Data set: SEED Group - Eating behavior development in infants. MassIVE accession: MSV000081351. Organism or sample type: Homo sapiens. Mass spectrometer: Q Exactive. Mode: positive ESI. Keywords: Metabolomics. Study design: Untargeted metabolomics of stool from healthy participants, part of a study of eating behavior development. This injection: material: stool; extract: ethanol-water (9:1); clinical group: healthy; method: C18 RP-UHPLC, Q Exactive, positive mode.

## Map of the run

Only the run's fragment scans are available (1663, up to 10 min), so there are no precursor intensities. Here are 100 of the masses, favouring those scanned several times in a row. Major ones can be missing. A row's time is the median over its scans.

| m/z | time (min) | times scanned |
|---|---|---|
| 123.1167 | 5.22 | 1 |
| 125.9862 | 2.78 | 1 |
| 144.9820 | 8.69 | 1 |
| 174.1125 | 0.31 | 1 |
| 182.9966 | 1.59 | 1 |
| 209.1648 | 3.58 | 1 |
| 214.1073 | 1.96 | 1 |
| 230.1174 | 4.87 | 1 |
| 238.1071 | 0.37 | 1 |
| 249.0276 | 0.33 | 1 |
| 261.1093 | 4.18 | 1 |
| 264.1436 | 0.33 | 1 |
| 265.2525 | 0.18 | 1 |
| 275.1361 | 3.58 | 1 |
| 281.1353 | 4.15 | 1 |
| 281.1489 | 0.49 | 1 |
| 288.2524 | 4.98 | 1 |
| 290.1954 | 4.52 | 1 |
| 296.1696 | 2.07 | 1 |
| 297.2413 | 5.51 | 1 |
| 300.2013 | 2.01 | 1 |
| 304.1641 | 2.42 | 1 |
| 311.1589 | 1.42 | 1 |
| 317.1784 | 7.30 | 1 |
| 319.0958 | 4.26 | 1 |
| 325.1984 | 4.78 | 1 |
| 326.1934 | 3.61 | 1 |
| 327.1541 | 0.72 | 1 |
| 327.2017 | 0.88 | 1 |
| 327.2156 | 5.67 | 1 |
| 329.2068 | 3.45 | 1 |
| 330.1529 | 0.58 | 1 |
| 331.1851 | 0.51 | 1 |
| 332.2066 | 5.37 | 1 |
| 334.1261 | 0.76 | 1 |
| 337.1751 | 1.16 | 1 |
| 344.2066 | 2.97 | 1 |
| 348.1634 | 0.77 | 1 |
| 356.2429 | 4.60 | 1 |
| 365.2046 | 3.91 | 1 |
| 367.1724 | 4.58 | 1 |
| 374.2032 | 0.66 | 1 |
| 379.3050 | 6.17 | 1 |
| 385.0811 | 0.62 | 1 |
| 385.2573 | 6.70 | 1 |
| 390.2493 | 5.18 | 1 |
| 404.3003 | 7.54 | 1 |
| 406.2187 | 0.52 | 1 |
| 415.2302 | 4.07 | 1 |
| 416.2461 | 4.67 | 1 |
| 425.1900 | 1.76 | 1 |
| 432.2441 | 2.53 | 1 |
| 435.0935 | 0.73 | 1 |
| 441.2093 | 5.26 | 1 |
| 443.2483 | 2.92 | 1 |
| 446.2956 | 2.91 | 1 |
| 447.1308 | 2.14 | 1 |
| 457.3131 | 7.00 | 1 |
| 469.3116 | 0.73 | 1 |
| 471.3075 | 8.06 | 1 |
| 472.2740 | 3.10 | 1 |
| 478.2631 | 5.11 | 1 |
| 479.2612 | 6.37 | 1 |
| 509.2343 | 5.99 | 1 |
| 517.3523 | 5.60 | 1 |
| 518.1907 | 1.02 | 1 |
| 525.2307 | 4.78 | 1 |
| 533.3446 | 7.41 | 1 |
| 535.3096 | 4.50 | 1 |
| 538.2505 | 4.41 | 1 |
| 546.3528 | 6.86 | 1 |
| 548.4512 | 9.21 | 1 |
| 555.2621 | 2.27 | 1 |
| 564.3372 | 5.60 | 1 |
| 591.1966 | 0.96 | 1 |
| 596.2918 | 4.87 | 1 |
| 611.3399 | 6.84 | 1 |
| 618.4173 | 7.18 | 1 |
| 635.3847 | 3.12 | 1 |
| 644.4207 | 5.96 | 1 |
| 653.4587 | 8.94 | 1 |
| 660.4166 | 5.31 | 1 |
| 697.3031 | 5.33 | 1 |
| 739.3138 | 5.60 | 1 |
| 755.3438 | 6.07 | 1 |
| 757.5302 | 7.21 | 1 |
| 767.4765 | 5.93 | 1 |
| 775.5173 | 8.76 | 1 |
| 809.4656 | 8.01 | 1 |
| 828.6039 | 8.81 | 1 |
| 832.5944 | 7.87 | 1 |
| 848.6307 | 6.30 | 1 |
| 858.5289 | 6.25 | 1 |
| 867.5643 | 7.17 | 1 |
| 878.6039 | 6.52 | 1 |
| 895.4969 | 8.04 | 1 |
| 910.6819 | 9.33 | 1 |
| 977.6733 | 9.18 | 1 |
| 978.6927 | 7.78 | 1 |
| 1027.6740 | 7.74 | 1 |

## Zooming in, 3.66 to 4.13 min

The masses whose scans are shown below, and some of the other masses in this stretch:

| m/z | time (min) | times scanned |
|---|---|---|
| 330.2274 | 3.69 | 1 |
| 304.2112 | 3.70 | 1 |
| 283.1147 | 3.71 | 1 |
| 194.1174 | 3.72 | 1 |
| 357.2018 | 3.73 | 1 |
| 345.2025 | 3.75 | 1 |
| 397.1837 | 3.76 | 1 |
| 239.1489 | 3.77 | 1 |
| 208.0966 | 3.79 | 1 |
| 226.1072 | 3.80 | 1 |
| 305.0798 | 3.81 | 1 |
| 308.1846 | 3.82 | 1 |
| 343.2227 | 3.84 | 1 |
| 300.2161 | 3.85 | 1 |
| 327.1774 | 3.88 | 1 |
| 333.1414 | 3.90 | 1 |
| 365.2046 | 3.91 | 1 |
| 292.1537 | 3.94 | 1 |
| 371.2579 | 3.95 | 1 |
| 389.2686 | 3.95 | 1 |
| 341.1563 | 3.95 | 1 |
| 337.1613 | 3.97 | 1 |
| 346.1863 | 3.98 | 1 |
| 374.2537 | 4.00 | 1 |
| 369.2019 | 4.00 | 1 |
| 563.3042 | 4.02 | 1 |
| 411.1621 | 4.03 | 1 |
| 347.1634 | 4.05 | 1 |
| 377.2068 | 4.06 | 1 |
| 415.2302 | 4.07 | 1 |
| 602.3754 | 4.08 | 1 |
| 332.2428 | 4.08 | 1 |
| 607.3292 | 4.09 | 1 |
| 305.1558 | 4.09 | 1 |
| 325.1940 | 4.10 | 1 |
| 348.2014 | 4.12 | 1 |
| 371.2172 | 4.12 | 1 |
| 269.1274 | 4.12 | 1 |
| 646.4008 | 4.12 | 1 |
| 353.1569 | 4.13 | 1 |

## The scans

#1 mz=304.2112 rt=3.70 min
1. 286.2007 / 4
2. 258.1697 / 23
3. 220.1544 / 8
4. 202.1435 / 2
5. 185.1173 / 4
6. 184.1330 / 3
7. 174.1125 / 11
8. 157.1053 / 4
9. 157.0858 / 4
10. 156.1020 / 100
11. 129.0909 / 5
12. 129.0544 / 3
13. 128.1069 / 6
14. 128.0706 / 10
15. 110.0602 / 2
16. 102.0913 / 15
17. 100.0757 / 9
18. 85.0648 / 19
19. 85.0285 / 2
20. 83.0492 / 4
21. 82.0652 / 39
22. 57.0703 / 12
Ion C15H30NO5+, likely [M+H]+ of C15H29NO5; structure open. (p = 0.90).
Assigned peaks:
- 57.0703 C4H9+
- 82.0652 C5H8N+
- 83.0492 C5H7O+
- 85.0648 C5H9O+
- 100.0757 C5H10NO+
- 102.0913 C5H12NO+
- 128.0706 C6H10NO2+
- 128.1069 C7H14NO+
- 129.0909 C7H13O2+
- 156.1020 C8H14NO2+
- 157.0858 C8H13O3+
- 174.1125 C8H16NO3+
- 220.1544 C10H22NO4+ loss of C5H8O
- 258.1697 C13H24NO4+ loss of C2H6O
- 286.2007 C15H28NO4+ loss of H2O

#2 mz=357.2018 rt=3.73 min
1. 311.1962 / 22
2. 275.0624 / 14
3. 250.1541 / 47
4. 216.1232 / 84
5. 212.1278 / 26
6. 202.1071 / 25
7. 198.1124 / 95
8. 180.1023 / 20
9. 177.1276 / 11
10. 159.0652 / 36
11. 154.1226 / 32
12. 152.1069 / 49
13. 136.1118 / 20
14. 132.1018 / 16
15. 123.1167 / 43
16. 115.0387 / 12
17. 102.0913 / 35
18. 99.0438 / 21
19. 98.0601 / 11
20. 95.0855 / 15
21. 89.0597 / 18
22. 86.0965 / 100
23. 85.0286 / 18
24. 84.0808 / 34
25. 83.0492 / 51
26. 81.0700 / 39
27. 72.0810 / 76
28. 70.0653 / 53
Ion formula probably C17H29N2O6+. (p = 0.57).
Structure candidates for C17H28N2O6 [M+H]+, most likely first:
- Cystargolide B, CC(C)C(NC(=O)C(NC(=O)C1OC(=O)C1C(C)C)C(C)C)C(=O)O: 0.18
- other: 0.82
Assigned peaks:
- 70.0653 C4H8N+
- 72.0810 C4H10N+
- 81.0700 C6H9+
- 83.0492 C5H7O+
- 84.0808 C5H10N+
- 85.0286 C4H5O2+
- 86.0965 C5H12N+
- 89.0597 C4H9O2+
- 95.0855 C7H11+
- 98.0601 C5H8NO+
- 99.0438 C5H7O2+
- 102.0913 C5H12NO+
- 115.0387 C5H7O3+
- 123.1167 C9H15+
- 132.1018 C6H14NO2+
- 136.1118 C9H14N+
- 152.1069 C9H14NO+
- 154.1226 C9H16NO+
- 159.0652 C7H11O4+
- 177.1276 C12H17O+
- 180.1023 C10H14NO2+
- 198.1124 C10H16NO3+
- 202.1071 C9H16NO4+
- 212.1278 C11H18NO3+
- 216.1232 C10H18NO4+
- 311.1962 C16H27N2O4+ loss of CH2O2

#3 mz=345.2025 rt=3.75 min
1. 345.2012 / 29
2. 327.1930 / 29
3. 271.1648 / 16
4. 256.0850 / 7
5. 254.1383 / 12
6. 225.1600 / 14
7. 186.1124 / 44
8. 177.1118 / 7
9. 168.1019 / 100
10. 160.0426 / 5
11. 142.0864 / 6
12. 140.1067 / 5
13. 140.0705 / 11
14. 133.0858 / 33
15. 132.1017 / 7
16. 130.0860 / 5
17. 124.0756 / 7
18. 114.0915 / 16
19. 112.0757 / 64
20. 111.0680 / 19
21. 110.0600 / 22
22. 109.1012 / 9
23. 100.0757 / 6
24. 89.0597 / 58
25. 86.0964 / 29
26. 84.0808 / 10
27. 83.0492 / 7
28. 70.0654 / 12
Neutral losses: H2O to 327.1930, C3H9NO2 to 254.1383. Formula candidates: C16H29N2O6+ 0.83. If right, neutral C16H28N2O6, [M+H]+. Assuming C16H29N2O6+: fragments: 271.1648 C13H23N2O4+, 254.1383 C13H20NO4+, 225.1600 C12H21N2O2+, 186.1124 C9H16NO3+, 177.1118 C8H17O4+, 168.1019 C9H14NO2+, 142.0864 C7H12NO2+, 140.1067 C8H14NO+, 140.0705 C7H10NO2+, 132.1017 C6H14NO2+, 130.0860 C6H12NO2+, 124.0756 C7H10NO+, 114.0915 C6H12NO+, 112.0757 C6H10NO+, 110.0600 C6H8NO+, 109.1012 C8H13+, 100.0757 C5H10NO+, 89.0597 C4H9O2+, 86.0964 C5H12N+, 84.0808 C5H10N+, 83.0492 C5H7O+, 70.0654 C4H8N+. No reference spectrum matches.

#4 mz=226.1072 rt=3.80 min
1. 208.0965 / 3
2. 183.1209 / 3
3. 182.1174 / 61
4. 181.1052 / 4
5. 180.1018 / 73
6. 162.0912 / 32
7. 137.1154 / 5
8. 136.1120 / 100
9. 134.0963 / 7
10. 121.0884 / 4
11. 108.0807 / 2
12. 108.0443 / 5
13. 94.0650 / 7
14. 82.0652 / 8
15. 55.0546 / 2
Ion C11H16NO4+, likely [M+H]+ of C11H15NO4; structure open. (p = 0.98).
Assigned peaks:
- 82.0652 C5H8N+
- 94.0650 C6H8N+
- 108.0443 C6H6NO+
- 134.0963 C9H12N+ loss of C2H4O4
- 136.1120 C9H14N+ loss of C2H2O4
- 162.0912 C10H12NO+ loss of CH2O2 + H2O
- 180.1018 C10H14NO2+ loss of CH2O2
- 182.1174 C10H16NO2+ loss of CO2

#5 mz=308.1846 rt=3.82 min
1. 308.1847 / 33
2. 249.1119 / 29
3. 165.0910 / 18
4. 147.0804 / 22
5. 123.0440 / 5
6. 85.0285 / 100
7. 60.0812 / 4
The ion is C17H26NO4+. (p = 1.00).
Assigned peaks:
- 60.0812 C3H10N+
- 85.0285 C4H5O2+
- 123.0440 C7H7O2+
- 147.0804 C10H11O+
- 165.0910 C10H13O2+
- 249.1119 C14H17O4+ loss of C3H9N
- 308.1847 C17H26NO4+ (precursor)

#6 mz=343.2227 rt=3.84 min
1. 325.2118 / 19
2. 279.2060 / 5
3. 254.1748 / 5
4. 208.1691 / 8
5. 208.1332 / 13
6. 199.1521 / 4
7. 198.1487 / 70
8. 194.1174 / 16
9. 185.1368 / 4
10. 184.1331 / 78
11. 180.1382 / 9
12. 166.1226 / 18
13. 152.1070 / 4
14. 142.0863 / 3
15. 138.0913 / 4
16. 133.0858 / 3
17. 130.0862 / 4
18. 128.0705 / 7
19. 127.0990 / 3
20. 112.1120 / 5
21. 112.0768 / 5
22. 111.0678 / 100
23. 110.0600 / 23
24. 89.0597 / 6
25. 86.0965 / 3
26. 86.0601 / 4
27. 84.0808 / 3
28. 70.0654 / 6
Ion C17H31N2O5+, likely [M+H]+ of C17H30N2O5; structure open. (p = 0.87). Likely class: Carboxylic acids and derivatives.
Assigned peaks:
- 70.0654 C4H8N+
- 86.0601 C4H8NO+
- 110.0600 C6H8NO+
- 112.1120 C7H14N+
- 128.0705 C6H10NO2+
- 130.0862 C6H12NO2+
- 138.0913 C8H12NO+
- 166.1226 C10H16NO+
- 180.1382 C11H18NO+
- 184.1331 C10H18NO2+
- 194.1174 C11H16NO2+
- 198.1487 C11H20NO2+
- 208.1332 C12H18NO2+
- 208.1691 C13H22NO+
- 254.1748 C14H24NO3+ loss of C3H7NO2
- 279.2060 C16H27N2O2+ loss of CH2O2 + H2O
- 325.2118 C17H29N2O4+ loss of H2O

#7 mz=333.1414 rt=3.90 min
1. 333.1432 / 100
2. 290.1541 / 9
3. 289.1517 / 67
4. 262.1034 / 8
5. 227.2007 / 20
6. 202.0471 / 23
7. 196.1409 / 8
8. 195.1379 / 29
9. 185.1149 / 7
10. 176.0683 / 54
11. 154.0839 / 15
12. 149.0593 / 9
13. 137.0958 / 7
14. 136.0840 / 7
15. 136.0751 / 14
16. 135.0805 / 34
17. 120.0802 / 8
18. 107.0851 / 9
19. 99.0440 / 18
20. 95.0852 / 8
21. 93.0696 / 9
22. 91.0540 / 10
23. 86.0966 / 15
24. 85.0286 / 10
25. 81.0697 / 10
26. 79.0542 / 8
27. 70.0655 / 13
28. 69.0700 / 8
Ion formula probably C15H22N2NaO5+. (p = 0.70).
Assigned peaks:
- 69.0700 C5H9+
- 70.0655 C4H8N+
- 79.0542 C6H7+
- 81.0697 C6H9+
- 85.0286 C4H5O2+
- 86.0966 C5H12N+
- 91.0540 C7H7+
- 93.0696 C7H9+
- 95.0852 C7H11+
- 99.0440 C5H7O2+
- 107.0851 C8H11+
- 120.0802 C8H10N+
- 135.0805 C9H11O+
- 136.0751 C8H10NO+
- 137.0958 C9H13O+
- 149.0593 C9H9O2+
- 154.0839 C6H13NNaO2+
- 176.0683 C8H11NNaO2+
- 185.1149 C8H18NaO3+
- 195.1379 C12H19O2+
- 202.0471 C9H9NNaO3+
- 289.1517 C14H22N2NaO3+ loss of CO2
- 333.1432 C15H22N2NaO5+ (precursor)

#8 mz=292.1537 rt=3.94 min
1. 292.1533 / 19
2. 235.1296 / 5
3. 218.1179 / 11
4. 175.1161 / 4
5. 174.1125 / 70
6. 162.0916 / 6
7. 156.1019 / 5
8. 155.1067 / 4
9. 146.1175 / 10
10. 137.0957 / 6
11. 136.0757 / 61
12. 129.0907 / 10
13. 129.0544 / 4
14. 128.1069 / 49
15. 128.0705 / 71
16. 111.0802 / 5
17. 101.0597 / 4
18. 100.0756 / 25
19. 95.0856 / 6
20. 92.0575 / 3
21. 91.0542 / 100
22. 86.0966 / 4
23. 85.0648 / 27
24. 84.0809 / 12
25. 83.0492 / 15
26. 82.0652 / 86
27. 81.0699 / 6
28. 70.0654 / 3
Ion C16H22NO4+, likely [M+H]+ of C16H21NO4; structure open. (p = 0.72).
Assigned peaks:
- 81.0699 C6H9+
- 82.0652 C5H8N+
- 83.0492 C5H7O+
- 84.0809 C5H10N+
- 85.0648 C5H9O+
- 91.0542 C7H7+
- 95.0856 C7H11+
- 100.0756 C5H10NO+
- 101.0597 C5H9O2+
- 111.0802 C7H11O+
- 128.0705 C6H10NO2+
- 128.1069 C7H14NO+
- 129.0907 C7H13O2+
- 136.0757 C8H10NO+
- 137.0957 C9H13O+
- 146.1175 C7H16NO2+
- 156.1019 C8H14NO2+
- 162.0916 C10H12NO+
- 174.1125 C8H16NO3+
- 218.1179 C13H16NO2+ loss of C3H6O2
- 292.1533 C16H22NO4+ (precursor)

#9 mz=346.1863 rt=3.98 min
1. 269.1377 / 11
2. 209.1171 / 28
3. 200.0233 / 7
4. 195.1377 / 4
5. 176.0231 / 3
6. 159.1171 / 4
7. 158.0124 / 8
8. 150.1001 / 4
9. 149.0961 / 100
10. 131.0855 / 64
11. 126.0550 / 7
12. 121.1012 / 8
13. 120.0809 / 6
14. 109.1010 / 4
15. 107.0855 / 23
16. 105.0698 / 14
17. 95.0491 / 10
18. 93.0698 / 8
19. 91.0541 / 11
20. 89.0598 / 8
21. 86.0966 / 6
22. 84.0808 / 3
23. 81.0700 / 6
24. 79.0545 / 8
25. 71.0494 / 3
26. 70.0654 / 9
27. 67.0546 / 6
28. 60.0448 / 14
Ion C16H28NO7+, likely [M+NH4]+ of C16H24O7; structure open. (p = 0.97). Likely class: Carboxylic acids and derivatives.
Assigned peaks:
- 67.0546 C5H7+
- 79.0545 C6H7+
- 81.0700 C6H9+
- 89.0598 C4H9O2+
- 91.0541 C7H7+
- 93.0698 C7H9+
- 95.0491 C6H7O+
- 105.0698 C8H9+
- 107.0855 C8H11+
- 121.1012 C9H13+
- 131.0855 C10H11+
- 149.0961 C10H13O+
- 159.1171 C12H15+
- 195.1377 C12H19O2+
- 209.1171 C12H17O3+
- 269.1377 C14H21O5+ loss of C2H7NO2

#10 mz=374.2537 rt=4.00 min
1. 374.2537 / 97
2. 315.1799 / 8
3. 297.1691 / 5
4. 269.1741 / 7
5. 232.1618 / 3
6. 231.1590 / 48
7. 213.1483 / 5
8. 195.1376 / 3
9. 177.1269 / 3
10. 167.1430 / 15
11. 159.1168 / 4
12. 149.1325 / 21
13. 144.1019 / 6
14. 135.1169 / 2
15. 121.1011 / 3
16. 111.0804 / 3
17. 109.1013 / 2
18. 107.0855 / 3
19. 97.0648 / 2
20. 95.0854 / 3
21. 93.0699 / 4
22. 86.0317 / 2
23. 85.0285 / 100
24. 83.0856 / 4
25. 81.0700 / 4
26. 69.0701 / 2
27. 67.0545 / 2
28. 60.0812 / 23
Lipid: CAR 12:1;O2 (C19H35NO6, [M+H]+). Only the carbons, unsaturation and extra oxygens of the chain are known.
Assigned peaks:
- 60.0812 C3H10N+
- 81.0700 C6H9+
- 85.0285 C4H5O2+
- 144.1019 C7H14NO2+
- 149.1325 C11H17+
- 159.1168 C12H15+
- 167.1430 C11H19O+
- 213.1483 C12H21O3+
- 231.1590 C12H23O4+
- 269.1741 C15H25O4+
- 297.1691 C16H25O5+
- 315.1799 C16H27O6+ loss of C3H9N
- 374.2537 C19H36NO6+ (precursor)

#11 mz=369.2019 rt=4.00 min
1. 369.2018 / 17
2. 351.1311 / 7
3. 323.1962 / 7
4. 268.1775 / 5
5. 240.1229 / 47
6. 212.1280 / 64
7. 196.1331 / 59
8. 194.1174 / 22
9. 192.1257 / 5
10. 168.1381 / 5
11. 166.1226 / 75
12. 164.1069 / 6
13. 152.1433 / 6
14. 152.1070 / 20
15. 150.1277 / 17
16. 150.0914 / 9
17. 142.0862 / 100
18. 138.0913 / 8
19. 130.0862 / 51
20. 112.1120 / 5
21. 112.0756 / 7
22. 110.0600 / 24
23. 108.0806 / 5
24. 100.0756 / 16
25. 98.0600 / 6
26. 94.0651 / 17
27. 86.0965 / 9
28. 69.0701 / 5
Ion C18H29N2O6+, likely [M+H]+ of C18H28N2O6; structure open. (p = 0.79).
Structure candidates for C18H28N2O6 [M+H]+, most likely first:
- CC(CC(=O)N1C(=O)OCC1C(C)C)CC(=O)N1C(=O)OCC1C(C)C: 0.07
- CC(C)C(NC(=O)C1OC(=O)C1C(C)C)C(=O)NC(CC1CC1)C(=O)O: 0.05
- CC(C)C(NC(=O)C1OC(=O)C1C(C)C)C(=O)NC(C(=O)O)C1CCC1: 0.04
- other: 0.84
Assigned peaks:
- 69.0701 C5H9+
- 86.0965 C5H12N+
- 94.0651 C6H8N+
- 98.0600 C5H8NO+
- 100.0756 C5H10NO+
- 108.0806 C7H10N+
- 110.0600 C6H8NO+
- 112.0756 C6H10NO+
- 112.1120 C7H14N+
- 130.0862 C6H12NO2+
- 138.0913 C8H12NO+
- 142.0862 C7H12NO2+
- 150.0914 C9H12NO+
- 150.1277 C10H16N+
- 152.1070 C9H14NO+
- 152.1433 C10H18N+
- 164.1069 C10H14NO+
- 166.1226 C10H16NO+
- 168.1381 C10H18NO+
- 194.1174 C11H16NO2+
- 196.1331 C11H18NO2+
- 212.1280 C11H18NO3+
- 240.1229 C12H18NO4+
- 323.1962 C17H27N2O4+ loss of CH2O2
- 369.2018 C18H29N2O6+ (precursor)

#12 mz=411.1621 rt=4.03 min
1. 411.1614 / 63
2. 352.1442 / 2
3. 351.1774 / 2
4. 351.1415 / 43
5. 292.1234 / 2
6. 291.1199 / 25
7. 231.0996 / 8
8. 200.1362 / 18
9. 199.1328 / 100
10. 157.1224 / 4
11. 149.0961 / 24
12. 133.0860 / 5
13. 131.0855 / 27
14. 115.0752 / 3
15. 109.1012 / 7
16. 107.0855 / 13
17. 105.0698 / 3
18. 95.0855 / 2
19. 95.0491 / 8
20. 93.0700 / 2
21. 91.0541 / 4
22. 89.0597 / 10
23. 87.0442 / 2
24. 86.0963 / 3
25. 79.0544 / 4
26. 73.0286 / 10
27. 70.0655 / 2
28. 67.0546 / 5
Ion C18H28NaO9+, likely [M+Na]+ of C18H28O9; structure open. (p = 0.97).
Structure candidates for C18H28O9 [M+Na]+, most likely first:
- CC(=O)OCC(OC(C)=O)C1(C)CCC(C(C)(COC(C)=O)OC(C)=O)O1: 0.09
- CC(=O)OCC(C)C(OC(C)=O)C1OC(OC(C)=O)CC(OC(C)=O)C1C: 0.03
- other: 0.88
Assigned peaks:
- 67.0546 C5H7+
- 73.0286 C3H5O2+
- 89.0597 C4H9O2+
- 95.0491 C6H7O+
- 107.0855 C8H11+
- 109.1012 C8H13+
- 131.0855 C10H11+
- 149.0961 C10H13O+
- 157.1224 C9H17O2+
- 199.1328 C11H19O3+
- 231.0996 C12H16NaO3+
- 291.1199 C14H20NaO5+
- 351.1415 C16H24NaO7+ loss of C2H4O2
- 411.1614 C18H28NaO9+ (precursor)

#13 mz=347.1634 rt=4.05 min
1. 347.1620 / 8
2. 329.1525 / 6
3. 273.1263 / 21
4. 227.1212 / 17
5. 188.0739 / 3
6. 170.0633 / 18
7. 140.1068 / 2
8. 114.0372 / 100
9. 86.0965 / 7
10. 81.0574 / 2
Ion C15H27N2O5S+, likely [M+H]+ of C15H26N2O5S; structure open. (p = 0.76).
Assigned peaks:
- 86.0965 C5H12N+
- 114.0372 C5H8NS+
- 170.0633 C8H12NOS+
- 227.1212 C11H19N2OS+
- 273.1263 C12H21N2O3S+ loss of C3H6O2
- 329.1525 C15H25N2O4S+ loss of H2O
- 347.1620 C15H27N2O5S+ (precursor)

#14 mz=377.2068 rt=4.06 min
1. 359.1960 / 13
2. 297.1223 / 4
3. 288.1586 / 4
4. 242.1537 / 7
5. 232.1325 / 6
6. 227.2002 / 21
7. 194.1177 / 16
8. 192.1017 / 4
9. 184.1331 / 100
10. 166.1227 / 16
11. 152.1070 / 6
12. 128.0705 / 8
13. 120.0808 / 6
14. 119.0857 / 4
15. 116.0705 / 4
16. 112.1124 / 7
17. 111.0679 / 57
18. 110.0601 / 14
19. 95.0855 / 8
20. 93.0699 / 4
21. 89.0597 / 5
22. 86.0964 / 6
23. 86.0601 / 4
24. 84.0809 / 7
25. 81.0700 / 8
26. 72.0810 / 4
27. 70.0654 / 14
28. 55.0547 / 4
Ion C20H29N2O5+, likely [M+H]+ of C20H28N2O5; structure open. (p = 0.83).
Assigned peaks:
- 55.0547 C4H7+
- 70.0654 C4H8N+
- 72.0810 C4H10N+
- 81.0700 C6H9+
- 84.0809 C5H10N+
- 86.0601 C4H8NO+
- 86.0964 C5H12N+
- 93.0699 C7H9+
- 95.0855 C7H11+
- 110.0601 C6H8NO+
- 112.1124 C7H14N+
- 116.0705 C5H10NO2+
- 119.0857 C9H11+
- 120.0808 C8H10N+
- 128.0705 C6H10NO2+
- 152.1070 C9H14NO+
- 166.1227 C10H16NO+
- 184.1331 C10H18NO2+
- 192.1017 C11H14NO2+
- 194.1177 C11H16NO2+
- 232.1325 C14H18NO2+
- 242.1537 C16H20NO+
- 288.1586 C17H22NO3+ loss of C3H7NO2
- 359.1960 C20H27N2O4+ loss of H2O

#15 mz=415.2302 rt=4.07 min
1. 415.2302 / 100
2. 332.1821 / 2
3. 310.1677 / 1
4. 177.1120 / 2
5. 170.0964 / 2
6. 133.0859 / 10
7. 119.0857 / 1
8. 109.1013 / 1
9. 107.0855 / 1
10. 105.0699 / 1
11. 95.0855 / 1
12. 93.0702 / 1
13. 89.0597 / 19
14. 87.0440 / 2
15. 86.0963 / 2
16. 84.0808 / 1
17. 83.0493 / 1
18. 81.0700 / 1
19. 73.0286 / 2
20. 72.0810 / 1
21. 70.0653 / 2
Small ions: 170.0964 C12H12N+, 95.0855 C7H11+, 89.0597 C4H9O2+, 87.0440 C4H7O2+, 86.0963 C5H12N+, 83.0493 C5H7O+, 81.0700 C6H9+, 73.0286 C3H5O2+, 72.0810 C4H10N+, 70.0653 C4H8N+. Often a marker: 89.0597 (polyethylene glycol unit); isomers are possible. No confident formula. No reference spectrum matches.

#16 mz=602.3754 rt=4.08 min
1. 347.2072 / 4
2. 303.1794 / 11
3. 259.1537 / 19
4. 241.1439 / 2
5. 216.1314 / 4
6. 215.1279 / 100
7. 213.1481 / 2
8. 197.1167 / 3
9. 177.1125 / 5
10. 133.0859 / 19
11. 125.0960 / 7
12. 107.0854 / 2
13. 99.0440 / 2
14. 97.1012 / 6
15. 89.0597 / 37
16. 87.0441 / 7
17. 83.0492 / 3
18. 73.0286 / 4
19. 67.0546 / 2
Ion C27H56NO13+, likely [M+NH4]+ of C27H52O13; structure open. (p = 0.97).
Structure candidates for C27H52O13 [M+NH4]+, most likely first:
- O=C(O)CCCCCCCC(=O)OCCOCCOCCOCCOCCOCCOCCOCCOCCO (in silico): 0.15
- O=C(CCCCCCCC(=O)OCCOCCOCCOCCOCCO)OCCOCCOCCOCCO (in silico): 0.07
- other: 0.78
Assigned peaks:
- 87.0441 C4H7O2+
- 89.0597 C4H9O2+
- 97.1012 C7H13+
- 125.0960 C8H13O+
- 177.1125 C8H17O4+
- 215.1279 C11H19O4+
- 259.1537 C13H23O5+
- 303.1794 C15H27O6+

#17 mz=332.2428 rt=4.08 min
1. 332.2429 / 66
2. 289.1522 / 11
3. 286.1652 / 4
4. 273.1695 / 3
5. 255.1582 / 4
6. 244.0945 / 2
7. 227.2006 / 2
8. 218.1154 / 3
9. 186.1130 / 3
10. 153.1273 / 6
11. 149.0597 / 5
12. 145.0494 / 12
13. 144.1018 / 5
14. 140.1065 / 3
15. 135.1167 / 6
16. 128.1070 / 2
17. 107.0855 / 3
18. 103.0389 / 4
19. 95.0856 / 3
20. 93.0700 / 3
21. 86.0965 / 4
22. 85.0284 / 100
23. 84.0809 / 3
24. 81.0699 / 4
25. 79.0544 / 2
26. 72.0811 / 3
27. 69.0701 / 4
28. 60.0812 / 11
Fragments are those of a acylcarnitine. Mass fits CAR 10:0;O, C17H33NO5, as [M+H]+.
Assigned peaks:
- 60.0812 C3H10N+
- 69.0701 C5H9+
- 85.0284 C4H5O2+
- 135.1167 C10H15+
- 144.1018 C7H14NO2+
- 145.0494 C6H9O4+
- 149.0597 C9H9O2+
- 153.1273 C10H17O+
- 255.1582 C14H23O4+
- 332.2429 C17H34NO5+ (precursor)

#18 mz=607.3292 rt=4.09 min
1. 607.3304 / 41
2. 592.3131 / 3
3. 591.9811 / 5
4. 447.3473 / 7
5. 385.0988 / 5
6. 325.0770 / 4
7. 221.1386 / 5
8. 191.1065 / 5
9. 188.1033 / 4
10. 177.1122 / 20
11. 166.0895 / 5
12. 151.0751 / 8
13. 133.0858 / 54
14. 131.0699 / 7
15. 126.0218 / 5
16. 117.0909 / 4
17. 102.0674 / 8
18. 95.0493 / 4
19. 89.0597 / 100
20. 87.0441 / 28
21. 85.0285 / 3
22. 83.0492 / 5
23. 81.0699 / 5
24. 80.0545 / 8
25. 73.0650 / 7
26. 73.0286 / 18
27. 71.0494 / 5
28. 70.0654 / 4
Comes out with scan 16, and together they fit one molecule, C27H52O13, as [M+NH4]+ there and [M+Na]+ here. Without that clue: Ion formula probably C29H51O13+. This scan alone may not settle the call. (p = 0.82).
Structure candidates for C29H50O13 [M+H]+, most likely first:
- O=Cc1ccc(OCCOCCOCCOCCOCCOCCOCCOCCOCCOCCOCCO)cc1: 0.15
- other: 0.85
Assigned peaks:
- 71.0494 C4H7O+
- 73.0286 C3H5O2+
- 73.0650 C4H9O+
- 81.0699 C6H9+
- 83.0492 C5H7O+
- 87.0441 C4H7O2+
- 89.0597 C4H9O2+
- 95.0493 C6H7O+
- 117.0909 C6H13O2+
- 131.0699 C6H11O3+
- 151.0751 C9H11O2+
- 177.1122 C8H17O4+
- 191.1065 C12H15O2+
- 221.1386 C10H21O5+
- 325.0770 C11H17O11+
- 385.0988 C13H21O13+
- 607.3304 C29H51O13+ (precursor)

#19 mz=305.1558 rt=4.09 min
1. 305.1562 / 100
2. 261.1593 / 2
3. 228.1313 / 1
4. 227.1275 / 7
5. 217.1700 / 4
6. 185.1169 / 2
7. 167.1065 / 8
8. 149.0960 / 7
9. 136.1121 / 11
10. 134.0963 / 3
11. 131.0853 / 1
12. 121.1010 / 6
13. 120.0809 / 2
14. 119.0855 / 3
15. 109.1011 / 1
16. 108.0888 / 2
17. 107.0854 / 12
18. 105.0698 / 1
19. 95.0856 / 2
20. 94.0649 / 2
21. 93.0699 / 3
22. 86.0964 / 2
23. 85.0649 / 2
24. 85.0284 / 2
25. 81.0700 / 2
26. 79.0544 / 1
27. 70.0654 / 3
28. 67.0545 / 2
Small ions: 149.0960 C10H13O+, 131.0853 C10H11+, 121.1010 C9H13+, 119.0855 C9H11+, 109.1011 C8H13+, 107.0854 C8H11+, 105.0698 C8H9+, 95.0856 C7H11+, 94.0649 C6H8N+, 93.0699 C7H9+, 86.0964 C5H12N+, 85.0649 C5H9O+, 85.0284 C4H5O2+, 81.0700 C6H9+, 79.0544 C6H7+, 70.0654 C4H8N+, 67.0545 C5H7+. Often a marker: 86.0964 (leucine or isoleucine immonium), 70.0654 (proline immonium); isomers are possible. No confident formula. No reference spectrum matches.

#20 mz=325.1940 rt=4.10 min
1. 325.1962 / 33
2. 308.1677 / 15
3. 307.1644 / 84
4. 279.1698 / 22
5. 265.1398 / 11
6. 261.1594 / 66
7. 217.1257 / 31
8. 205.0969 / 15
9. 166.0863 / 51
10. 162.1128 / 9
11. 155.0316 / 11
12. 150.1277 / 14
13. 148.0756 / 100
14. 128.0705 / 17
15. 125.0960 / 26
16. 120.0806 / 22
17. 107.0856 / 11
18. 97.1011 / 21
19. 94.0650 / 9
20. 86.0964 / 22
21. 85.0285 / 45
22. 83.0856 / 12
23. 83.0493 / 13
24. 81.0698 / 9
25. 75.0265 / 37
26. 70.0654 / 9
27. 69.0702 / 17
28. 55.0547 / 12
Ion formula probably C17H29N2O2S+. (p = 0.57).
Assigned peaks:
- 55.0547 C4H7+
- 69.0702 C5H9+
- 70.0654 C4H8N+
- 75.0265 C3H7S+
- 81.0698 C6H9+
- 83.0493 C5H7O+
- 83.0856 C6H11+
- 85.0285 C4H5O2+
- 86.0964 C5H12N+
- 94.0650 C6H8N+
- 97.1011 C7H13+
- 107.0856 C8H11+
- 120.0806 C8H10N+
- 125.0960 C8H13O+
- 128.0705 C6H10NO2+
- 148.0756 C9H10NO+
- 150.1277 C10H16N+
- 166.0863 C9H12NO2+
- 205.0969 C11H13N2O2+
- 217.1257 C11H21O2S+
- 261.1594 C15H21N2O2+
- 325.1962 C17H29N2O2S+ (precursor)

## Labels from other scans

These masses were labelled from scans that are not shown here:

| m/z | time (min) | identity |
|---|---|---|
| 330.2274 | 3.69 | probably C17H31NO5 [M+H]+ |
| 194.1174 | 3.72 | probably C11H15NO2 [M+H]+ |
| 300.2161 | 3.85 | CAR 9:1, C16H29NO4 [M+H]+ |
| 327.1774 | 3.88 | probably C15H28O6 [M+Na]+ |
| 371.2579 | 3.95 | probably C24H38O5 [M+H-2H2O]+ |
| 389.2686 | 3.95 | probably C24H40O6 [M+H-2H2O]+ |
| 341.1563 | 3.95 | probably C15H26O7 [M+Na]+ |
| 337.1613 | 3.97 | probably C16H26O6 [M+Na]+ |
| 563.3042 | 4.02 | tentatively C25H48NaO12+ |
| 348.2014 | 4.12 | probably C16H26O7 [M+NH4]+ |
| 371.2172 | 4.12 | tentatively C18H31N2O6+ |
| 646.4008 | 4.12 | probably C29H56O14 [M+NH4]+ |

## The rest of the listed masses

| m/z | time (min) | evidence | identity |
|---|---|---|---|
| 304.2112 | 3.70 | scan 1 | probably C15H29NO5 [M+H]+ |
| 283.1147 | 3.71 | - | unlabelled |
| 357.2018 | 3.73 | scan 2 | tentatively C17H29N2O6+ |
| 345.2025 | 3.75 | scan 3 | unlabelled |
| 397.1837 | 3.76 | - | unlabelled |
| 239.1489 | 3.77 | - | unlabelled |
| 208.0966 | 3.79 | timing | probably [M+H-H2O]+ of the molecule that gives 226.1072 (C11H15NO4) |
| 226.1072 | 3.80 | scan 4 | probably C11H15NO4 [M+H]+ |
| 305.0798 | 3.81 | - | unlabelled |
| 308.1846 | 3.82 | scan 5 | C17H26NO4+ |
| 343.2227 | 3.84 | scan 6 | probably C17H30N2O5 [M+H]+ |
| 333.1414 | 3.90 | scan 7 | tentatively C15H22N2NaO5+ |
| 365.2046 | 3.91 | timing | probably [M+Na]+ of the molecule that gives 343.2227 (C17H30N2O5) |
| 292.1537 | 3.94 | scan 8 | probably C16H21NO4 [M+H]+ |
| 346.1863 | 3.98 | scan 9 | probably C16H24O7 [M+NH4]+ |
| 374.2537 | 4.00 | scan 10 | CAR 12:1;O2, C19H35NO6 [M+H]+ |
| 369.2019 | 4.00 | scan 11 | probably C18H28N2O6 [M+H]+ |
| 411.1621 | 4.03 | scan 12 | probably C18H28O9 [M+Na]+ |
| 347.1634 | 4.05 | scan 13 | probably C15H26N2O5S [M+H]+ |
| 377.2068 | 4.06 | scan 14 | probably C20H28N2O5 [M+H]+ |
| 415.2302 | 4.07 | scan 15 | unlabelled |
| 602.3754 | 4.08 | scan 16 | probably C27H52O13 [M+NH4]+ |
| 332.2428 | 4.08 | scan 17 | CAR 10:0;O, C17H33NO5 [M+H]+ |
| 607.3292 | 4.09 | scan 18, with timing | tentatively C29H51O13+, though it may just be [M+Na]+ of the molecule that gives 602.3754 (C27H52O13) |
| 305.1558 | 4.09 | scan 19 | unlabelled |
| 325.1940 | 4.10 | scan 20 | tentatively C17H29N2O2S+ |
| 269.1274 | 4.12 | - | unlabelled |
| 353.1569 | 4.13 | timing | probably [M+Na]+ of the molecule that gives 348.2014 (C16H26O7) |

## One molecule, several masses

- At 3.80 min, 2 masses probably come from one molecule, C11H15NO4: 226.1072 [M+H]+ and 208.0966 [M+H-H2O]+.
- At 3.84 min, 2 masses probably come from one molecule, C17H30N2O5: 343.2227 [M+H]+ and 365.2046 [M+Na]+.
- At 4.12 min, 2 masses probably come from one molecule, C16H26O7: 348.2014 [M+NH4]+ and 353.1569 [M+Na]+.